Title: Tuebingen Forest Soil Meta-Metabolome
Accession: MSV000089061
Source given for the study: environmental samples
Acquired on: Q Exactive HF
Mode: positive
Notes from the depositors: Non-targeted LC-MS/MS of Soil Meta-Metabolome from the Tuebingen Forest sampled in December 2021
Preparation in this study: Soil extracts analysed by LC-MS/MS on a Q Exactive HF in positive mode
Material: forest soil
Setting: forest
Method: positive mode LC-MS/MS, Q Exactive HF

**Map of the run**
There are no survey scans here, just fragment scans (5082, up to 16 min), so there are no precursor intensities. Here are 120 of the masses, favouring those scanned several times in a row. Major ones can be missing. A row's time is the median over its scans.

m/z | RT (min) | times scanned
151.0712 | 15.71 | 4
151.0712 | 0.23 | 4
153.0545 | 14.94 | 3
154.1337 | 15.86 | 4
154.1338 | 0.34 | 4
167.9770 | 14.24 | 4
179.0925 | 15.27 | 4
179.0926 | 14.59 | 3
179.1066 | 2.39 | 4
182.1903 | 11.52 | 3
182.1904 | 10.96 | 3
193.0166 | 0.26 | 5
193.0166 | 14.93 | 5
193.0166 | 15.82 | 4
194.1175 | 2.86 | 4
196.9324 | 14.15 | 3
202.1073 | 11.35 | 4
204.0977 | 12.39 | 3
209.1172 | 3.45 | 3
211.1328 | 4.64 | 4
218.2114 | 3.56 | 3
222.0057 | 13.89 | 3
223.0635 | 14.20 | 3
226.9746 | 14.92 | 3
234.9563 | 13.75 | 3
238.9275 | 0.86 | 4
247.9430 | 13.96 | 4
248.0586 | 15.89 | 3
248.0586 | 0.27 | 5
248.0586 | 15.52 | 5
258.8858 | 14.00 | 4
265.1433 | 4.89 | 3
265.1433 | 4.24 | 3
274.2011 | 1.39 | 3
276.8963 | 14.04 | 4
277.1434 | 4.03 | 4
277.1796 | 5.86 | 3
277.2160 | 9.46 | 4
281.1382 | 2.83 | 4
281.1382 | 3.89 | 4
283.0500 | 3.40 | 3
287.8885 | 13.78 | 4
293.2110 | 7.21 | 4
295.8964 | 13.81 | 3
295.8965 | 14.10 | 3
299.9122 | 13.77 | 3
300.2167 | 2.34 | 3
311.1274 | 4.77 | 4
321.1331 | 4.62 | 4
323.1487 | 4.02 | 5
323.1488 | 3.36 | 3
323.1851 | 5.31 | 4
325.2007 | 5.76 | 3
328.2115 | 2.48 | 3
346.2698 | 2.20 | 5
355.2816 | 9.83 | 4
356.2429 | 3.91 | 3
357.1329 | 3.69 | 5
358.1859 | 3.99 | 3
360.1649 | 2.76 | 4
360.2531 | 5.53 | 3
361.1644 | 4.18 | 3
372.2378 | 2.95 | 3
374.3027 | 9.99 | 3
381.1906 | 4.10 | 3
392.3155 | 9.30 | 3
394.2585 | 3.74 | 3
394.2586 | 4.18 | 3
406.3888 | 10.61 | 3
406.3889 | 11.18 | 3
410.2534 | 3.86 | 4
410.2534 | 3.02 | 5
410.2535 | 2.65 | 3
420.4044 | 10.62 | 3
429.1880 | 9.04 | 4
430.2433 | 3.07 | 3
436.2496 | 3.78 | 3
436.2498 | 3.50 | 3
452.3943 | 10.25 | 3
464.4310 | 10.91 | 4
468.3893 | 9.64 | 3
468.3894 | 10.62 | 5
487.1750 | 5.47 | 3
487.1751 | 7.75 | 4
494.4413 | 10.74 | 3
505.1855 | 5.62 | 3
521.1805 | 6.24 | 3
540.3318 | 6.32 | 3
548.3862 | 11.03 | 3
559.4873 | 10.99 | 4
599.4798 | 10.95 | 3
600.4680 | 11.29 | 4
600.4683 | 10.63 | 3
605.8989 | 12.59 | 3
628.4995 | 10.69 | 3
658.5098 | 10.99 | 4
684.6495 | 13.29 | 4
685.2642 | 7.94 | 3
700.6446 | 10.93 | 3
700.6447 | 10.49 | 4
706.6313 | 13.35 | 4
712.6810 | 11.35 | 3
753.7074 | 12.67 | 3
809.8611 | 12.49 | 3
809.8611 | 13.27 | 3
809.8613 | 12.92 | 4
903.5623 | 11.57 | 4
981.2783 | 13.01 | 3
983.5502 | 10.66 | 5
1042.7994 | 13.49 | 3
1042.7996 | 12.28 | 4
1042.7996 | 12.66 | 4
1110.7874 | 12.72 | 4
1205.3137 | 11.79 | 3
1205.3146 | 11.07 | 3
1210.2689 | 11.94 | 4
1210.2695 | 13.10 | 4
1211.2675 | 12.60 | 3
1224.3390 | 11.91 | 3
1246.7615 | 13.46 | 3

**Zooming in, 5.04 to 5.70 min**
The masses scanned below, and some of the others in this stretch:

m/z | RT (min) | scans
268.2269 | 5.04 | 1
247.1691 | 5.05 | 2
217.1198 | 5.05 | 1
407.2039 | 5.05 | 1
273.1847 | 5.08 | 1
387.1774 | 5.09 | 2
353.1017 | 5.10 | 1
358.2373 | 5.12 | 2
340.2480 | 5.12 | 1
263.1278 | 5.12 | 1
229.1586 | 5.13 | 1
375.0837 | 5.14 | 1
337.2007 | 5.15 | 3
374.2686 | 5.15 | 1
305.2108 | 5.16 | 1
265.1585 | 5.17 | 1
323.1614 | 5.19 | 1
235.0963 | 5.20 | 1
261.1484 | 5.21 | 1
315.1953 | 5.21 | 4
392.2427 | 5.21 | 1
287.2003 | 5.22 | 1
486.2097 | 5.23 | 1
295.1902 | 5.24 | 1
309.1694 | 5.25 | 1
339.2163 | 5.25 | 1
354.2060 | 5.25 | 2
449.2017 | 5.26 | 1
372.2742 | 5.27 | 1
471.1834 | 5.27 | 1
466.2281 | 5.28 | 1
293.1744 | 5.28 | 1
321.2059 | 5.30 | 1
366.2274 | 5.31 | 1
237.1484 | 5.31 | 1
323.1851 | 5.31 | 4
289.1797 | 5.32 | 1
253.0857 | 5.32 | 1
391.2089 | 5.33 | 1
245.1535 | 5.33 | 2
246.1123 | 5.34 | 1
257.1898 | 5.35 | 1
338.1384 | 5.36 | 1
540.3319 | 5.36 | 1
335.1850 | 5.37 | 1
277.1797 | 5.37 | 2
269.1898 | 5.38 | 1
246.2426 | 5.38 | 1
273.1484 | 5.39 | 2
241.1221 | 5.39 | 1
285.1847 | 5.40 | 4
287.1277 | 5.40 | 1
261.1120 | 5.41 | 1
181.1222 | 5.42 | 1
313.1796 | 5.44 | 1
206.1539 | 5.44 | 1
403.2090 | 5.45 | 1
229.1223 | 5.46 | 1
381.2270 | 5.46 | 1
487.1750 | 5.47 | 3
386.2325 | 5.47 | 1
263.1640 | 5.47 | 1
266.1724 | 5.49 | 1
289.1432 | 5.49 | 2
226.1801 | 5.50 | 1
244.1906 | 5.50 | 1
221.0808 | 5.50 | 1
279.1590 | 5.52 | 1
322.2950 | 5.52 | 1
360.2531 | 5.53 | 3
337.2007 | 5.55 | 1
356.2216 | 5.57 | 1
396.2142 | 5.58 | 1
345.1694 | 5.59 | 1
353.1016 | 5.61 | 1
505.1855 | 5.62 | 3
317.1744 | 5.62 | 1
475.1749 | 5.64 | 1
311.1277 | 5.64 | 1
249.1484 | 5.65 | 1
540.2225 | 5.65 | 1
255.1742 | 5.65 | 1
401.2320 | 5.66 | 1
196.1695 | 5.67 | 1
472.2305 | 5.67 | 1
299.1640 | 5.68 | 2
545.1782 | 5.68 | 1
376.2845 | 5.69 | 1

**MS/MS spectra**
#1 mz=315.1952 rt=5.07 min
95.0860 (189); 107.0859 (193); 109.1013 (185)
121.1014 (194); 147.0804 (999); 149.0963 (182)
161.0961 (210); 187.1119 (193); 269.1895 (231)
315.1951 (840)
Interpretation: Composition C20H27O3+; not identified further. (p = 1.00).
Peaks: 315.1951: C20H27O3+ (precursor) | 269.1895: C19H25O+ (CH2O2 lost) | 187.1119: C13H15O+ (C7H12O2 lost) | 161.0961: C11H13O+ (C9H14O2 lost) | 109.1013: C8H13+ | 107.0859: C8H11+ | 95.0860: C7H11+

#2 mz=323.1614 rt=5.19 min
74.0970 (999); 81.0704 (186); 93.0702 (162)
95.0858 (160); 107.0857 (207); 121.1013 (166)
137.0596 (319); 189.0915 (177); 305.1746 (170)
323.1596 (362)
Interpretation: Composition C19H24NaO3+; not identified further. This ion alone may not settle the call. (p = 0.96).
Peaks: 323.1596: C19H24NaO3+ (precursor) | 189.0915: C12H13O2+ (C7H11NaO lost) | 137.0596: C8H9O2+ (C11H15NaO lost) | 107.0857: C8H11+ | 95.0858: C7H11+ | 93.0702: C7H9+ | 81.0704: C6H9+

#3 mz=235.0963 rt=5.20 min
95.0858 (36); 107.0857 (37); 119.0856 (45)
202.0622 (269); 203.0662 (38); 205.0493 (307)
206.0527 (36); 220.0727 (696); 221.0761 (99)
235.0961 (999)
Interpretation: Ion C13H15O4+, likely [M+H]+ of C13H14O4; structure open. (p = 0.99).
Peaks: 235.0961: C13H15O4+ (precursor) | 220.0727: C12H12O4+• | 205.0493: C11H9O4+ (C2H6 lost) | 202.0622: C12H10O3+• | 119.0856: C9H11+ (C4H4O4 lost) | 107.0857: C8H11+ (C5H4O4 lost) | 95.0858: C7H11+ (C6H4O4 lost)

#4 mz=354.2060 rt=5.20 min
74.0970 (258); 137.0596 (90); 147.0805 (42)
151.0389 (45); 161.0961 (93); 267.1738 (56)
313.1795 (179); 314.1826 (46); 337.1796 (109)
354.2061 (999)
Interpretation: Best ion formula, uncertain: C22H28NO3+. (p = 0.61).
Peaks: 354.2061: C22H28NO3+ (precursor) | 337.1796: C22H25O3+ (NH3 lost) | 313.1795: C20H25O3+ (C2H3N lost) | 161.0961: C11H13O+ (C11H15NO2 lost) | 151.0389: C8H7O3+ | 137.0596: C8H9O2+ | 74.0970: C4H12N+

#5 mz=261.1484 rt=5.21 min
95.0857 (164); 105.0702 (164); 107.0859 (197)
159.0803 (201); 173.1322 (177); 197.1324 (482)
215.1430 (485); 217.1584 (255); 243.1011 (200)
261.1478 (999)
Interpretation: Composition C16H21O3+; not identified further. (p = 1.00).
Peaks: 261.1478: C16H21O3+ (precursor) | 217.1584: C15H21O+ (CO2 lost) | 215.1430: C15H19O+ (CH2O2 lost) | 197.1324: C15H17+ (CH2O2 + H2O lost) | 173.1322: C13H17+ (C3H4O3 lost) | 159.0803: C11H11O+ (C5H10O2 lost) | 107.0859: C8H11+ (C8H10O3 lost) | 105.0702: C8H9+ (C8H12O3 lost) | 95.0857: C7H11+ (C9H10O3 lost)

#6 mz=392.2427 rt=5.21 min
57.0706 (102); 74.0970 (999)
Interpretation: Composition C22H34NO5+; not identified further. (p = 0.99).
Peaks: 74.0970: C4H12N+ | 57.0706: C4H9+

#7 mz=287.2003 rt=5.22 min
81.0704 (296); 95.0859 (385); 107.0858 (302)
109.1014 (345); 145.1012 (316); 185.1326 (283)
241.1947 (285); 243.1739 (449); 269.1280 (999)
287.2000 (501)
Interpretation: Composition C19H27O2+; not identified further. (p = 0.92).
Peaks: 287.2000: C19H27O2+ (precursor) | 243.1739: C17H23O+ (C2H4O lost) | 241.1947: C18H25+ (CH2O2 lost) | 185.1326: C14H17+ (C5H10O2 lost) | 109.1014: C8H13+ (C11H14O2 lost) | 107.0858: C8H11+ (C11H16O2 lost) | 95.0859: C7H11+ (C12H16O2 lost) | 81.0704: C6H9+

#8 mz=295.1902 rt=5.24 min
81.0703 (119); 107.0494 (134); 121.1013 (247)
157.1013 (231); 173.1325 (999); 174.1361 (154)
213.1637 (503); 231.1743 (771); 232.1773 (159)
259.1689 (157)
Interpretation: Ion C17H27O4+, likely [M+H]+ of C17H26O4; structure open. (p = 0.90).
Peaks: 259.1689: C17H23O2+ (2 H2O lost) | 231.1743: C16H23O+ (CH2O2 + H2O lost) | 213.1637: C16H21+ | 173.1325: C13H17+ (C4H10O4 lost) | 157.1013: C12H13+ | 107.0494: C7H7O+ (C10H20O3 lost) | 81.0703: C6H9+

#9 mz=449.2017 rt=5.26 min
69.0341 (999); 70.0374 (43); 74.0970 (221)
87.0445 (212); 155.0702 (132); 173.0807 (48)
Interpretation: [M+H]+ of C20H32O11, probably CC(O)CC(=O)OC(C)CC(=O)OC(C)CC(=O)OC(C)CC(=O)OC(C)CC(=O)O. (p = 0.76). Likely class: Carboxylic acids and derivatives.
Chance of each structure for C20H32O11 [M+H]+: 76% CC(O)CC(=O)OC(C)CC(=O)OC(C)CC(=O)OC(C)CC(=O)OC(C)CC(=O)O | 24% none of these
Peaks: 173.0807: C8H13O4+ | 155.0702: C8H11O3+ | 87.0445: C4H7O2+ | 69.0341: C4H5O+

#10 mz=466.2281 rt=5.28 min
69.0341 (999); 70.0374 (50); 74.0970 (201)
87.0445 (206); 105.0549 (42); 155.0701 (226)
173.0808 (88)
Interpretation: Appears at about the same time as scan 9, and the two masses fit one molecule, C20H32O11, as [M+H]+ there and [M+NH4]+ here. So this ion is probably C20H36NO11+.
Peaks: 173.0808: C8H13O4+ | 155.0701: C8H11O3+ | 105.0549: C4H9O3+ | 87.0445: C4H7O2+ | 69.0341: C4H5O+

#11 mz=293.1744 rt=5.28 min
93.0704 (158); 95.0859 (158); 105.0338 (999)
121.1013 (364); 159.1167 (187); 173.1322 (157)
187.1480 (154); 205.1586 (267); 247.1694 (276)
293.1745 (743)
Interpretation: Ion C17H25O4+, likely [M+H]+ of C17H24O4; structure open. (p = 0.86).
Peaks: 293.1745: C17H25O4+ (precursor) | 247.1694: C16H23O2+ (CH2O2 lost) | 205.1586: C14H21O+ (C3H4O3 lost) | 187.1480: C14H19+ (C3H6O4 lost) | 173.1322: C13H17+ (C4H8O4 lost) | 105.0338: C7H5O+ (C10H20O3 lost) | 95.0859: C7H11+ (C10H14O4 lost) | 93.0704: C7H9+

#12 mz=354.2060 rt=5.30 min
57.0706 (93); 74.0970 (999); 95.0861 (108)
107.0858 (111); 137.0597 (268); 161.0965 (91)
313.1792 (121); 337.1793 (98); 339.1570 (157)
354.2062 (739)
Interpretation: Best ion formula, uncertain: C22H28NO3+. (p = 0.78).
Peaks: 354.2062: C22H28NO3+ (precursor) | 161.0965: C11H13O+ (C11H15NO2 lost) | 137.0597: C8H9O2+ | 107.0858: C8H11+ | 95.0861: C7H11+ | 74.0970: C4H12N+ | 57.0706: C4H9+

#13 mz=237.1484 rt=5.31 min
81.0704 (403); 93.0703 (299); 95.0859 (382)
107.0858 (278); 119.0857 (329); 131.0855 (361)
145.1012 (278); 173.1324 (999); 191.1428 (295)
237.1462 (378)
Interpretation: Composition C14H21O3+; not identified further. (p = 1.00).
Peaks: 237.1462: C14H21O3+ (precursor) | 191.1428: C13H19O+ (CH2O2 lost) | 173.1324: C13H17+ (CH2O2 + H2O lost) | 119.0857: C9H11+ (C5H10O3 lost) | 107.0858: C8H11+ (C6H10O3 lost) | 95.0859: C7H11+ (C7H10O3 lost) | 93.0703: C7H9+ (C7H12O3 lost) | 81.0704: C6H9+ (C8H12O3 lost)

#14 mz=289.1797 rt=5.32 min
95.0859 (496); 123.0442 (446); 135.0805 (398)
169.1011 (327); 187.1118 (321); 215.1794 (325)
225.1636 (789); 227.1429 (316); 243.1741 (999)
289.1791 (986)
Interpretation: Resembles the [M+H-H2O]+ spectrum of 7-hydroxy-1,4a-dimethyl-9-oxo-7-propan-2-yl-2,3,4,4b,5,6,10,10a-octahydrophenanthrene-1-carboxylic acid (CC(C)C1(O)C=C2C(=O)CC3C(C)(C(=O)O)CCCC3(C)C2CC1, m/z 317.2111); the precursor differs by -C2H4. Ion formula C18H25O3+. The formula is firmer than the structure.
Peaks: 289.1791: C18H25O3+ (precursor) | 243.1741: C17H23O+ (CH2O2 lost) | 225.1636: C17H21+ (CH2O2 + H2O lost) | 215.1794: C16H23+ (C2H2O3 lost) | 187.1118: C13H15O+ (C5H10O2 lost) | 169.1011: C13H13+ (C5H12O3 lost) | 135.0805: C9H11O+ (C9H14O2 lost) | 95.0859: C7H11+ (C11H14O3 lost)

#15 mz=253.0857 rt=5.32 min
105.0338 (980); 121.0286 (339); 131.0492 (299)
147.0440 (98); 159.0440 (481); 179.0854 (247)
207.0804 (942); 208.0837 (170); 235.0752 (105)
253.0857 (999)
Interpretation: Composition C16H13O3+; not identified further. (p = 1.00).
Peaks: 253.0857: C16H13O3+ (precursor) | 235.0752: C16H11O2+ (H2O lost) | 207.0804: C15H11O+ (CH2O2 lost) | 179.0854: C14H11+ (C2H2O3 lost) | 159.0440: C10H7O2+ (C6H6O lost) | 147.0440: C9H7O2+ (C7H6O lost) | 131.0492: C9H7O+ (C7H6O2 lost) | 121.0286: C7H5O2+ (C9H8O lost) | 105.0338: C7H5O+ (C9H8O2 lost)

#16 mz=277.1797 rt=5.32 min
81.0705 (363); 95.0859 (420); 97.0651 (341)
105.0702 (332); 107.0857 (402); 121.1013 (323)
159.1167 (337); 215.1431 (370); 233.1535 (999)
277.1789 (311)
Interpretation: Composition C17H25O3+; not identified further. (p = 1.00).
Peaks: 277.1789: C17H25O3+ (precursor) | 233.1535: C15H21O2+ (C2H4O lost) | 215.1431: C15H19O+ (C2H6O2 lost) | 107.0857: C8H11+ (C9H14O3 lost) | 105.0702: C8H9+ (C9H16O3 lost) | 97.0651: C6H9O+ (C11H16O2 lost) | 95.0859: C7H11+ (C10H14O3 lost) | 81.0705: C6H9+ (C11H16O3 lost)

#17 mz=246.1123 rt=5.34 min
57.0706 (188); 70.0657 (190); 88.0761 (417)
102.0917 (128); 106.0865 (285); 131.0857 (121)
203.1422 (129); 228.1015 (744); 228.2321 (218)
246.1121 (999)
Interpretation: Composition C14H16NO3+; not identified further. (p = 0.98).
Peaks: 246.1121: C14H16NO3+ (precursor) | 228.1015: C14H14NO2+ (H2O lost) | 88.0761: C4H10NO+ (C10H6O2 lost) | 70.0657: C4H8N+ (C10H8O3 lost) | 57.0706: C4H9+ (C10H7NO3 lost)

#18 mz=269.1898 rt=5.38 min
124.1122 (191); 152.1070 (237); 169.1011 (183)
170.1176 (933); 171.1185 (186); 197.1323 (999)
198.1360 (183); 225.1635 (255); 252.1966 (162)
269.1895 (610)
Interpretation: Best ion formula, uncertain: C19H25O+. (p = 0.60).
Chance of each structure: 14% C=CC1(CO)C=C2C(=O)CC3C(C)(O)CCCC3(C)C2CC1 as [M+H-2H2O]+ | 5% C=C1C=C2CCC3C(=CCC4(C)C(=O)CCC34)C2CC1 as [M+H]+ | 81% none of these
Peaks: 269.1895: C19H25O+ (precursor) | 225.1635: C17H21+ (C2H4O lost) | 197.1323: C15H17+ (C4H8O lost) | 169.1011: C13H13+ (C6H12O lost)

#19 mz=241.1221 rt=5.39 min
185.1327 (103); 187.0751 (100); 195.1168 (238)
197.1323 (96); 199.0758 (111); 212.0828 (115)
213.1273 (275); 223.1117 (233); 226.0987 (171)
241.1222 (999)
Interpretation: Composition C16H17O2+; not identified further. (p = 1.00).
Peaks: 241.1222: C16H17O2+ (precursor) | 226.0987: C15H14O2+• | 223.1117: C16H15O+ (H2O lost) | 213.1273: C15H17O+ (CO lost) | 212.0828: C14H12O2+• | 199.0758: C13H11O2+ (C3H6 lost) | 197.1323: C15H17+ (CO2 lost) | 195.1168: C15H15+ (CH2O2 lost) | 187.0751: C12H11O2+ (C4H6 lost) | 185.1327: C14H17+ (C2O2 lost)

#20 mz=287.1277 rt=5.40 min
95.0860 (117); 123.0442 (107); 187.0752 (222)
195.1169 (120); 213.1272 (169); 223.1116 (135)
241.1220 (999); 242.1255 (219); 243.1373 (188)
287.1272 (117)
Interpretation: Ion C17H19O4+, likely [M+H]+ of C17H18O4; structure open. (p = 0.82).
Peaks: 287.1272: C17H19O4+ (precursor) | 241.1220: C16H17O2+ (CH2O2 lost) | 223.1116: C16H15O+ (CH2O2 + H2O lost) | 213.1272: C15H17O+ (C2H2O3 lost) | 195.1169: C15H15+ (C2H4O4 lost) | 187.0752: C12H11O2+ (C5H8O2 lost) | 123.0442: C7H7O2+ (C10H12O2 lost) | 95.0860: C7H11+ (C10H8O4 lost)

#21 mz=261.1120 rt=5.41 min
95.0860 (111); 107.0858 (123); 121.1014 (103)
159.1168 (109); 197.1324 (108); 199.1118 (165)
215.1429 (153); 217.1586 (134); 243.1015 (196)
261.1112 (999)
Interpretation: Composition C15H17O4+; not identified further. (p = 0.98).
Peaks: 261.1112: C15H17O4+ (precursor) | 243.1015: C15H15O3+ (H2O lost) | 199.1118: C14H15O+ (CH2O3 lost) | 107.0858: C8H11+ (C7H6O4 lost) | 95.0860: C7H11+ (C8H6O4 lost)

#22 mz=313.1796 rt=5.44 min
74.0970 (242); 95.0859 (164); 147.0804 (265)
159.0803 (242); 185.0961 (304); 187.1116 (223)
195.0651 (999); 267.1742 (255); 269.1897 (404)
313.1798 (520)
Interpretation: Composition C20H25O3+; not identified further. (p = 1.00).
Peaks: 313.1798: C20H25O3+ (precursor) | 269.1897: C19H25O+ (CO2 lost) | 267.1742: C19H23O+ (CH2O2 lost) | 187.1116: C13H15O+ (C7H10O2 lost) | 185.0961: C13H13O+ (C7H12O2 lost) | 159.0803: C11H11O+ (C9H14O2 lost) | 95.0859: C7H11+

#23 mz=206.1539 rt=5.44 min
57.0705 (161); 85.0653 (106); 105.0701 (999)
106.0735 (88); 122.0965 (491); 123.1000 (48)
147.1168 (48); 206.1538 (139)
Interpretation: Ion C13H20NO+, likely [M+H]+ of C13H19NO; structure open. (p = 0.96). Likely class: Fatty Acyls.
Chance of each structure for C13H19NO [M+H]+: 19% N-(2-phenylethyl)pentanamide, CCCCC(=O)NCCc1ccccc1 | 19% 3-methyl-n-(2-phenylethyl)butanamide, CC(C)CC(=O)NCCc1ccccc1 | 3% 2-Methylbutyric acid 2-phenylethylamide, CCC(C)C(=O)NCCc1ccccc1 | 59% none of these
Peaks: 206.1538: C13H20NO+ (precursor) | 122.0965: C8H12N+ (C5H8O lost) | 105.0701: C8H9+ (C5H11NO lost) | 85.0653: C5H9O+ (C8H11N lost) | 57.0705: C4H9+ (C9H11NO lost)

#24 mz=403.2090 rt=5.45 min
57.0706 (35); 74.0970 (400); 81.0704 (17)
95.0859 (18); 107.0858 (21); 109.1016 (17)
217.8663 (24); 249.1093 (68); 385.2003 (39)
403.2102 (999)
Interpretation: Ion C21H32NaO6+, likely [M+Na]+ of C21H32O6; structure open.

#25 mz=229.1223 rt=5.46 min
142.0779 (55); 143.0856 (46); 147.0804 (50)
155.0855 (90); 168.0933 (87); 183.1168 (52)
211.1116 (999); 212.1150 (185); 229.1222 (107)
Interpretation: Composition C15H17O2+; not identified further. (p = 1.00).
Peaks: 229.1222: C15H17O2+ (precursor) | 211.1116: C15H15O+ (H2O lost) | 183.1168: C14H15+ (CH2O2 lost) | 155.0855: C12H11+ (C3H6O2 lost) | 143.0856: C11H11+ (C4H6O2 lost)

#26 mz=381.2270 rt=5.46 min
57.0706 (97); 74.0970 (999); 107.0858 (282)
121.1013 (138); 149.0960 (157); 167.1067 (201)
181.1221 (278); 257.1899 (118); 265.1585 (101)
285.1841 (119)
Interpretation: Appears at about the same time as scan 24, and the two masses fit one molecule, C21H32O6, as [M+Na]+ there and [M+H]+ here. So this ion is probably C21H33O6+.
Peaks: 265.1585: C19H21O+ | 257.1899: C18H25O+ (C3H8O5 lost) | 181.1221: C11H17O2+ | 167.1067: C10H15O2+ | 107.0858: C8H11+ | 57.0706: C4H9+

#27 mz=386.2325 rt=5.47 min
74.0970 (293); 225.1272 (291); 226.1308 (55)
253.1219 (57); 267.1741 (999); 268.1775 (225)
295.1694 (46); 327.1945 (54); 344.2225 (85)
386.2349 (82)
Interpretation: Best ion formula, uncertain: C23H32NO4+. (p = 0.78).
Peaks: 386.2349: C23H32NO4+ (precursor) | 344.2225: C21H30NO3+ (C2H2O lost) | 295.1694: C20H23O2+ (C3H9NO2 lost) | 267.1741: C19H23O+ (C4H9NO3 lost) | 253.1219: C17H17O2+ (C6H15NO2 lost) | 225.1272: C16H17O+ (C7H15NO3 lost) | 74.0970: C4H12N+

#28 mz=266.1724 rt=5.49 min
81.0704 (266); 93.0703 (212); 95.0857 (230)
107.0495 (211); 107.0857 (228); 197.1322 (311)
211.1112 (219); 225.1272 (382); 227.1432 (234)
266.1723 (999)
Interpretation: Composition C13H25NNaO3+; not identified further. This ion alone may not settle the call. (p = 0.97).
Peaks: 266.1723: C13H25NNaO3+ (precursor) | 107.0857: C8H11+ | 107.0495: C7H7O+ | 95.0857: C7H11+ (C6H14NNaO3 lost) | 93.0703: C7H9+ | 81.0704: C6H9+ (C7H16NNaO3 lost)

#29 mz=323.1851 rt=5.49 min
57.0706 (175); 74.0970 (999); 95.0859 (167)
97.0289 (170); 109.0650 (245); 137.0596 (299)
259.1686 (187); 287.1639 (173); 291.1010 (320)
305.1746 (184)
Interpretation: Ion C18H27O5+, likely [M+H]+ of C18H26O5; structure open. (p = 0.81).
Peaks: 305.1746: C18H25O4+ (H2O lost) | 287.1639: C18H23O3+ (2 H2O lost) | 137.0596: C8H9O2+ (C10H18O3 lost) | 109.0650: C7H9O+ | 97.0289: C5H5O2+ | 95.0859: C7H11+ | 57.0706: C4H9+

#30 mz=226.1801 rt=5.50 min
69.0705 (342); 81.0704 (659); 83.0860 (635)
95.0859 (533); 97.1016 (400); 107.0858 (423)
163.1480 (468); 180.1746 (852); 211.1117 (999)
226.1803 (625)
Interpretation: Composition C13H24NO2+; not identified further. (p = 1.00).
Peaks: 226.1803: C13H24NO2+ (precursor) | 180.1746: C12H22N+ (CH2O2 lost) | 163.1480: C12H19+ (CH5NO2 lost) | 107.0858: C8H11+ (C5H13NO2 lost) | 97.1016: C7H13+ (C6H11NO2 lost) | 95.0859: C7H11+ (C6H13NO2 lost) | 83.0860: C6H11+ (C7H13NO2 lost) | 81.0704: C6H9+ (C7H15NO2 lost) | 69.0705: C5H9+ (C8H15NO2 lost)

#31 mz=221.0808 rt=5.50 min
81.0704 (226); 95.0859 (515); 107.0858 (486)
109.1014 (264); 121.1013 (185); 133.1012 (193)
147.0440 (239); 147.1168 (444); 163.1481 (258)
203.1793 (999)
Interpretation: Composition C12H13O4+; not identified further.

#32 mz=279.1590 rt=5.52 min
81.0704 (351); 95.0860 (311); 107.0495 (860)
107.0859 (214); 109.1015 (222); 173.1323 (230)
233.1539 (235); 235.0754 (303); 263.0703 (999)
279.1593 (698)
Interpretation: Ion C16H23O4+, likely [M+H]+ of C16H22O4; structure open. (p = 0.84).
Peaks: 279.1593: C16H23O4+ (precursor) | 233.1539: C15H21O2+ (CH2O2 lost) | 173.1323: C13H17+ (C3H6O4 lost) | 109.1015: C8H13+ (C8H10O4 lost) | 107.0859: C8H11+ (C8H12O4 lost) | 107.0495: C7H7O+ (C9H16O3 lost) | 95.0860: C7H11+ (C9H12O4 lost) | 81.0704: C6H9+ (C10H14O4 lost)

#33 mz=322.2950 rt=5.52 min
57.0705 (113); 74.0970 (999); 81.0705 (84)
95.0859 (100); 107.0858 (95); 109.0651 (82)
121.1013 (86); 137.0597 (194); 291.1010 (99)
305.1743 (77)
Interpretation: Best ion formula, uncertain: C17H40NO4+. The call may need more than this one scan. (p = 0.75).
Peaks: 109.0651: C7H9O+ | 107.0858: C8H11+ | 95.0859: C7H11+ | 81.0705: C6H9+ | 57.0705: C4H9+

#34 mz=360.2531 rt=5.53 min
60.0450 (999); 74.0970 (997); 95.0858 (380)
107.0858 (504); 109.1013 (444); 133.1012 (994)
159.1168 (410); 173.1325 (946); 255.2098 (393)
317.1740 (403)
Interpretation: Ion C22H34NO3+, likely [M+H]+ of C22H33NO3; structure open. (p = 0.71).
Peaks: 173.1325: C13H17+ (C9H17NO3 lost) | 109.1013: C8H13+ | 107.0858: C8H11+ | 95.0858: C7H11+ | 74.0970: C4H12N+ | 60.0450: C2H6NO+

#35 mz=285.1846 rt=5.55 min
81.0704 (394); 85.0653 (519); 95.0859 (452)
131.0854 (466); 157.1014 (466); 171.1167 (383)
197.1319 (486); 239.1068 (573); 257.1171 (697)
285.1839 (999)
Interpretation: Composition C19H25O2+; not identified further. (p = 0.98).
Peaks: 285.1839: C19H25O2+ (precursor) | 197.1319: C15H17+ (C4H8O2 lost) | 171.1167: C13H15+ (C6H10O2 lost) | 157.1014: C12H13+ (C7H12O2 lost) | 95.0859: C7H11+ (C12H14O2 lost) | 85.0653: C5H9O+ | 81.0704: C6H9+

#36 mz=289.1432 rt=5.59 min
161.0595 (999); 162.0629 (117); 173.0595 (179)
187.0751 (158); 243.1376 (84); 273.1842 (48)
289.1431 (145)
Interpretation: Tentatively CC1(C(=O)O)CCCC2(C)c3ccc(O)cc3C(=O)CC12 (C17H20O4, [M+H]+). (p = 0.63).
Chance of each structure for C17H20O4 [M+H]+: 63% CC1(C(=O)O)CCCC2(C)c3ccc(O)cc3C(=O)CC12 | 3% CC1(C(=O)O)CCCC2(C)c3cc(O)ccc3C(=O)CC12 (in silico) | 34% none of these
Peaks: 289.1431: C17H21O4+ (precursor) | 243.1376: C16H19O2+ (CH2O2 lost) | 187.0751: C12H11O2+ (C5H10O2 lost) | 173.0595: C11H9O2+ (C6H12O2 lost) | 161.0595: C10H9O2+ (C7H12O2 lost)

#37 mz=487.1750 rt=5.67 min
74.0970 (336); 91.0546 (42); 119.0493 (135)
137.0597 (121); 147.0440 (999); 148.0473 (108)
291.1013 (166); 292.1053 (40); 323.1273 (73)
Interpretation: Ion C29H27O7+, likely [M+H]+ of C29H26O7; structure open. (p = 0.81).
Peaks: 323.1273: C20H19O4+ (C9H8O3 lost) | 291.1013: C19H15O3+ (C10H12O4 lost) | 147.0440: C9H7O2+ | 137.0597: C8H9O2+ | 119.0493: C8H7O+ | 91.0546: C7H7+

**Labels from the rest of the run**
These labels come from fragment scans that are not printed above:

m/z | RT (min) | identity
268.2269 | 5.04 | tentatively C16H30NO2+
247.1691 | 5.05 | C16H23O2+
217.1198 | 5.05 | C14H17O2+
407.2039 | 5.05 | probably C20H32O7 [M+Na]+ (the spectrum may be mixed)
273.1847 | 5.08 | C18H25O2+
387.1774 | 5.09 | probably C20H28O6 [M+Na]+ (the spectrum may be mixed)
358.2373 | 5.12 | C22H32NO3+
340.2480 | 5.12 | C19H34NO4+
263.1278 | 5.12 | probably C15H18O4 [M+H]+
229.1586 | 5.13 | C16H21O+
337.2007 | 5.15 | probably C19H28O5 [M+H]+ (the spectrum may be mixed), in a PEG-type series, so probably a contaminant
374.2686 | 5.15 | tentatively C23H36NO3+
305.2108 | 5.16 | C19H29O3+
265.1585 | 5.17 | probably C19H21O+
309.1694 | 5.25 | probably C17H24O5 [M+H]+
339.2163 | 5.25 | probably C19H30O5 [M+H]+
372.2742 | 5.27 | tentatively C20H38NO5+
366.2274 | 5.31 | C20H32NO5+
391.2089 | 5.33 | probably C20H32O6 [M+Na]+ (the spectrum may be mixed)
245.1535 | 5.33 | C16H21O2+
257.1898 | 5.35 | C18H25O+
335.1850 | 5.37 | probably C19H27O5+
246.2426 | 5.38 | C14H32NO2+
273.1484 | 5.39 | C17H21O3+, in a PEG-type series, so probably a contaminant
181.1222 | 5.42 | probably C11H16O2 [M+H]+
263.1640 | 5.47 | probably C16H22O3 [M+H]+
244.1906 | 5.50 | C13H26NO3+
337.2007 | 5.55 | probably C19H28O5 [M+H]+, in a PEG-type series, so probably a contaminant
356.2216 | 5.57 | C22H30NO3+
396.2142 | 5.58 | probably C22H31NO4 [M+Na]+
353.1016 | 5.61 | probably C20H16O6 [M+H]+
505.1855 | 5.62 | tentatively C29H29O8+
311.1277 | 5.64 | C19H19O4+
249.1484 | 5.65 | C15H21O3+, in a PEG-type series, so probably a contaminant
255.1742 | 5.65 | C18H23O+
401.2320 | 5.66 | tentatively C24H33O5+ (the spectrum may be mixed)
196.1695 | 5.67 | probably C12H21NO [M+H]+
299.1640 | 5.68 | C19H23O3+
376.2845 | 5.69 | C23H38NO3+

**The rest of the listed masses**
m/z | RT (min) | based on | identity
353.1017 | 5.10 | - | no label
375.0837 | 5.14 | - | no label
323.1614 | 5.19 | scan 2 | probably C19H24NaO3+
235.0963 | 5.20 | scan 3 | probably C13H14O4 [M+H]+
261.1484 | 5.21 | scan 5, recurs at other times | C16H21O3+ (perhaps background, or a peak's tail)
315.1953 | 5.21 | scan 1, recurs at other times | C20H27O3+ (perhaps background, or a peak's tail)
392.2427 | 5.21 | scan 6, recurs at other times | C22H34NO5+ (perhaps background, or a peak's tail)
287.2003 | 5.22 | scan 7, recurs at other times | C19H27O2+ (perhaps background, or a peak's tail)
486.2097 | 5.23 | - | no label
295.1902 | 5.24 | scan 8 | probably C17H26O4 [M+H]+
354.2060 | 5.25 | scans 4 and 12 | tentatively C22H28NO3+
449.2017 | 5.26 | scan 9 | likely CC(O)CC(=O)OC(C)CC(=O)OC(C)CC(=O)OC(C)CC(=O)OC(C)CC(=O)O, C20H32O11 [M+H]+
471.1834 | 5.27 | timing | probably [M+Na]+ of the molecule that gives 449.2017 (C20H32O11)
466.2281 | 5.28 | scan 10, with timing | probably [M+NH4]+ of the molecule that gives 449.2017 (C20H32O11)
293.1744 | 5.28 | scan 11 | probably C17H24O4 [M+H]+, in a PEG-type series, so probably a contaminant
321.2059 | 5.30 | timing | probably [M+H-H2O]+ of the molecule that gives 339.2163 (C19H30O5)
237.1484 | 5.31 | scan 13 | C14H21O3+
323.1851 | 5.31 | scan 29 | probably C18H26O5 [M+H]+
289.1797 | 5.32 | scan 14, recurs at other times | C18H25O3+ (perhaps background, or a peak's tail)
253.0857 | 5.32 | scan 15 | C16H13O3+
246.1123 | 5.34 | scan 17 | C14H16NO3+
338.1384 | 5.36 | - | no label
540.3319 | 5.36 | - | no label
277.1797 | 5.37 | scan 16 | C17H25O3+
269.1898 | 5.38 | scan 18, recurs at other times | tentatively C19H25O+ (perhaps background, or a peak's tail)
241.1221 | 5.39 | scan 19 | C16H17O2+
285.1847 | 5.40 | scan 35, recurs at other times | C19H25O2+ (perhaps background, or a peak's tail)
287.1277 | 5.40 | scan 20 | probably C17H18O4 [M+H]+
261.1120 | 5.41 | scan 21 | C15H17O4+
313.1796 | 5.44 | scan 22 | C20H25O3+
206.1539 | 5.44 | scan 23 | probably C13H19NO [M+H]+
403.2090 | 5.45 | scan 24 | probably C21H32O6 [M+Na]+
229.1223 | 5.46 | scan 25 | C15H17O2+, in a PEG-type series, so probably a contaminant
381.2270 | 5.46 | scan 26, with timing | probably [M+H]+ of the molecule that gives 403.2090 (C21H32O6)
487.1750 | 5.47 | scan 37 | probably C29H26O7 [M+H]+
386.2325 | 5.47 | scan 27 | tentatively C23H32NO4+
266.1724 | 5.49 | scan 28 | probably C13H25NNaO3+
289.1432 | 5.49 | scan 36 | tentatively CC1(C(=O)O)CCCC2(C)c3ccc(O)cc3C(=O)CC12, C17H20O4 [M+H]+
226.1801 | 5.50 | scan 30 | C13H24NO2+
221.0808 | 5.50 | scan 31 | probably C12H13O4+
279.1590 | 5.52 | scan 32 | probably C16H22O4 [M+H]+
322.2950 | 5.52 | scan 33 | tentatively C17H40NO4+
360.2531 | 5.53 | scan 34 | probably C22H33NO3 [M+H]+
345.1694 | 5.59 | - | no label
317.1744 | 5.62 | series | probably an ethoxylated polymer, one of a series with steps of C2H4O
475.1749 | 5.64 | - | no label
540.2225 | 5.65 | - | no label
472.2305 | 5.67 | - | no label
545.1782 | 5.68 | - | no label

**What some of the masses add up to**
- At 5.25 min, 2 masses probably come from one molecule, C19H30O5: 339.2163 [M+H]+ and 321.2059 [M+H-H2O]+.
- At 5.26 min, 3 masses probably come from one molecule, likely CC(O)CC(=O)OC(C)CC(=O)OC(C)CC(=O)OC(C)CC(=O)OC(C)CC(=O)O (C20H32O11): 449.2017 [M+H]+, 471.1834 [M+Na]+ and 466.2281 [M+NH4]+.
- At 5.45 min, 2 masses probably come from one molecule, C21H32O6: 403.2090 [M+Na]+ and 381.2270 [M+H]+.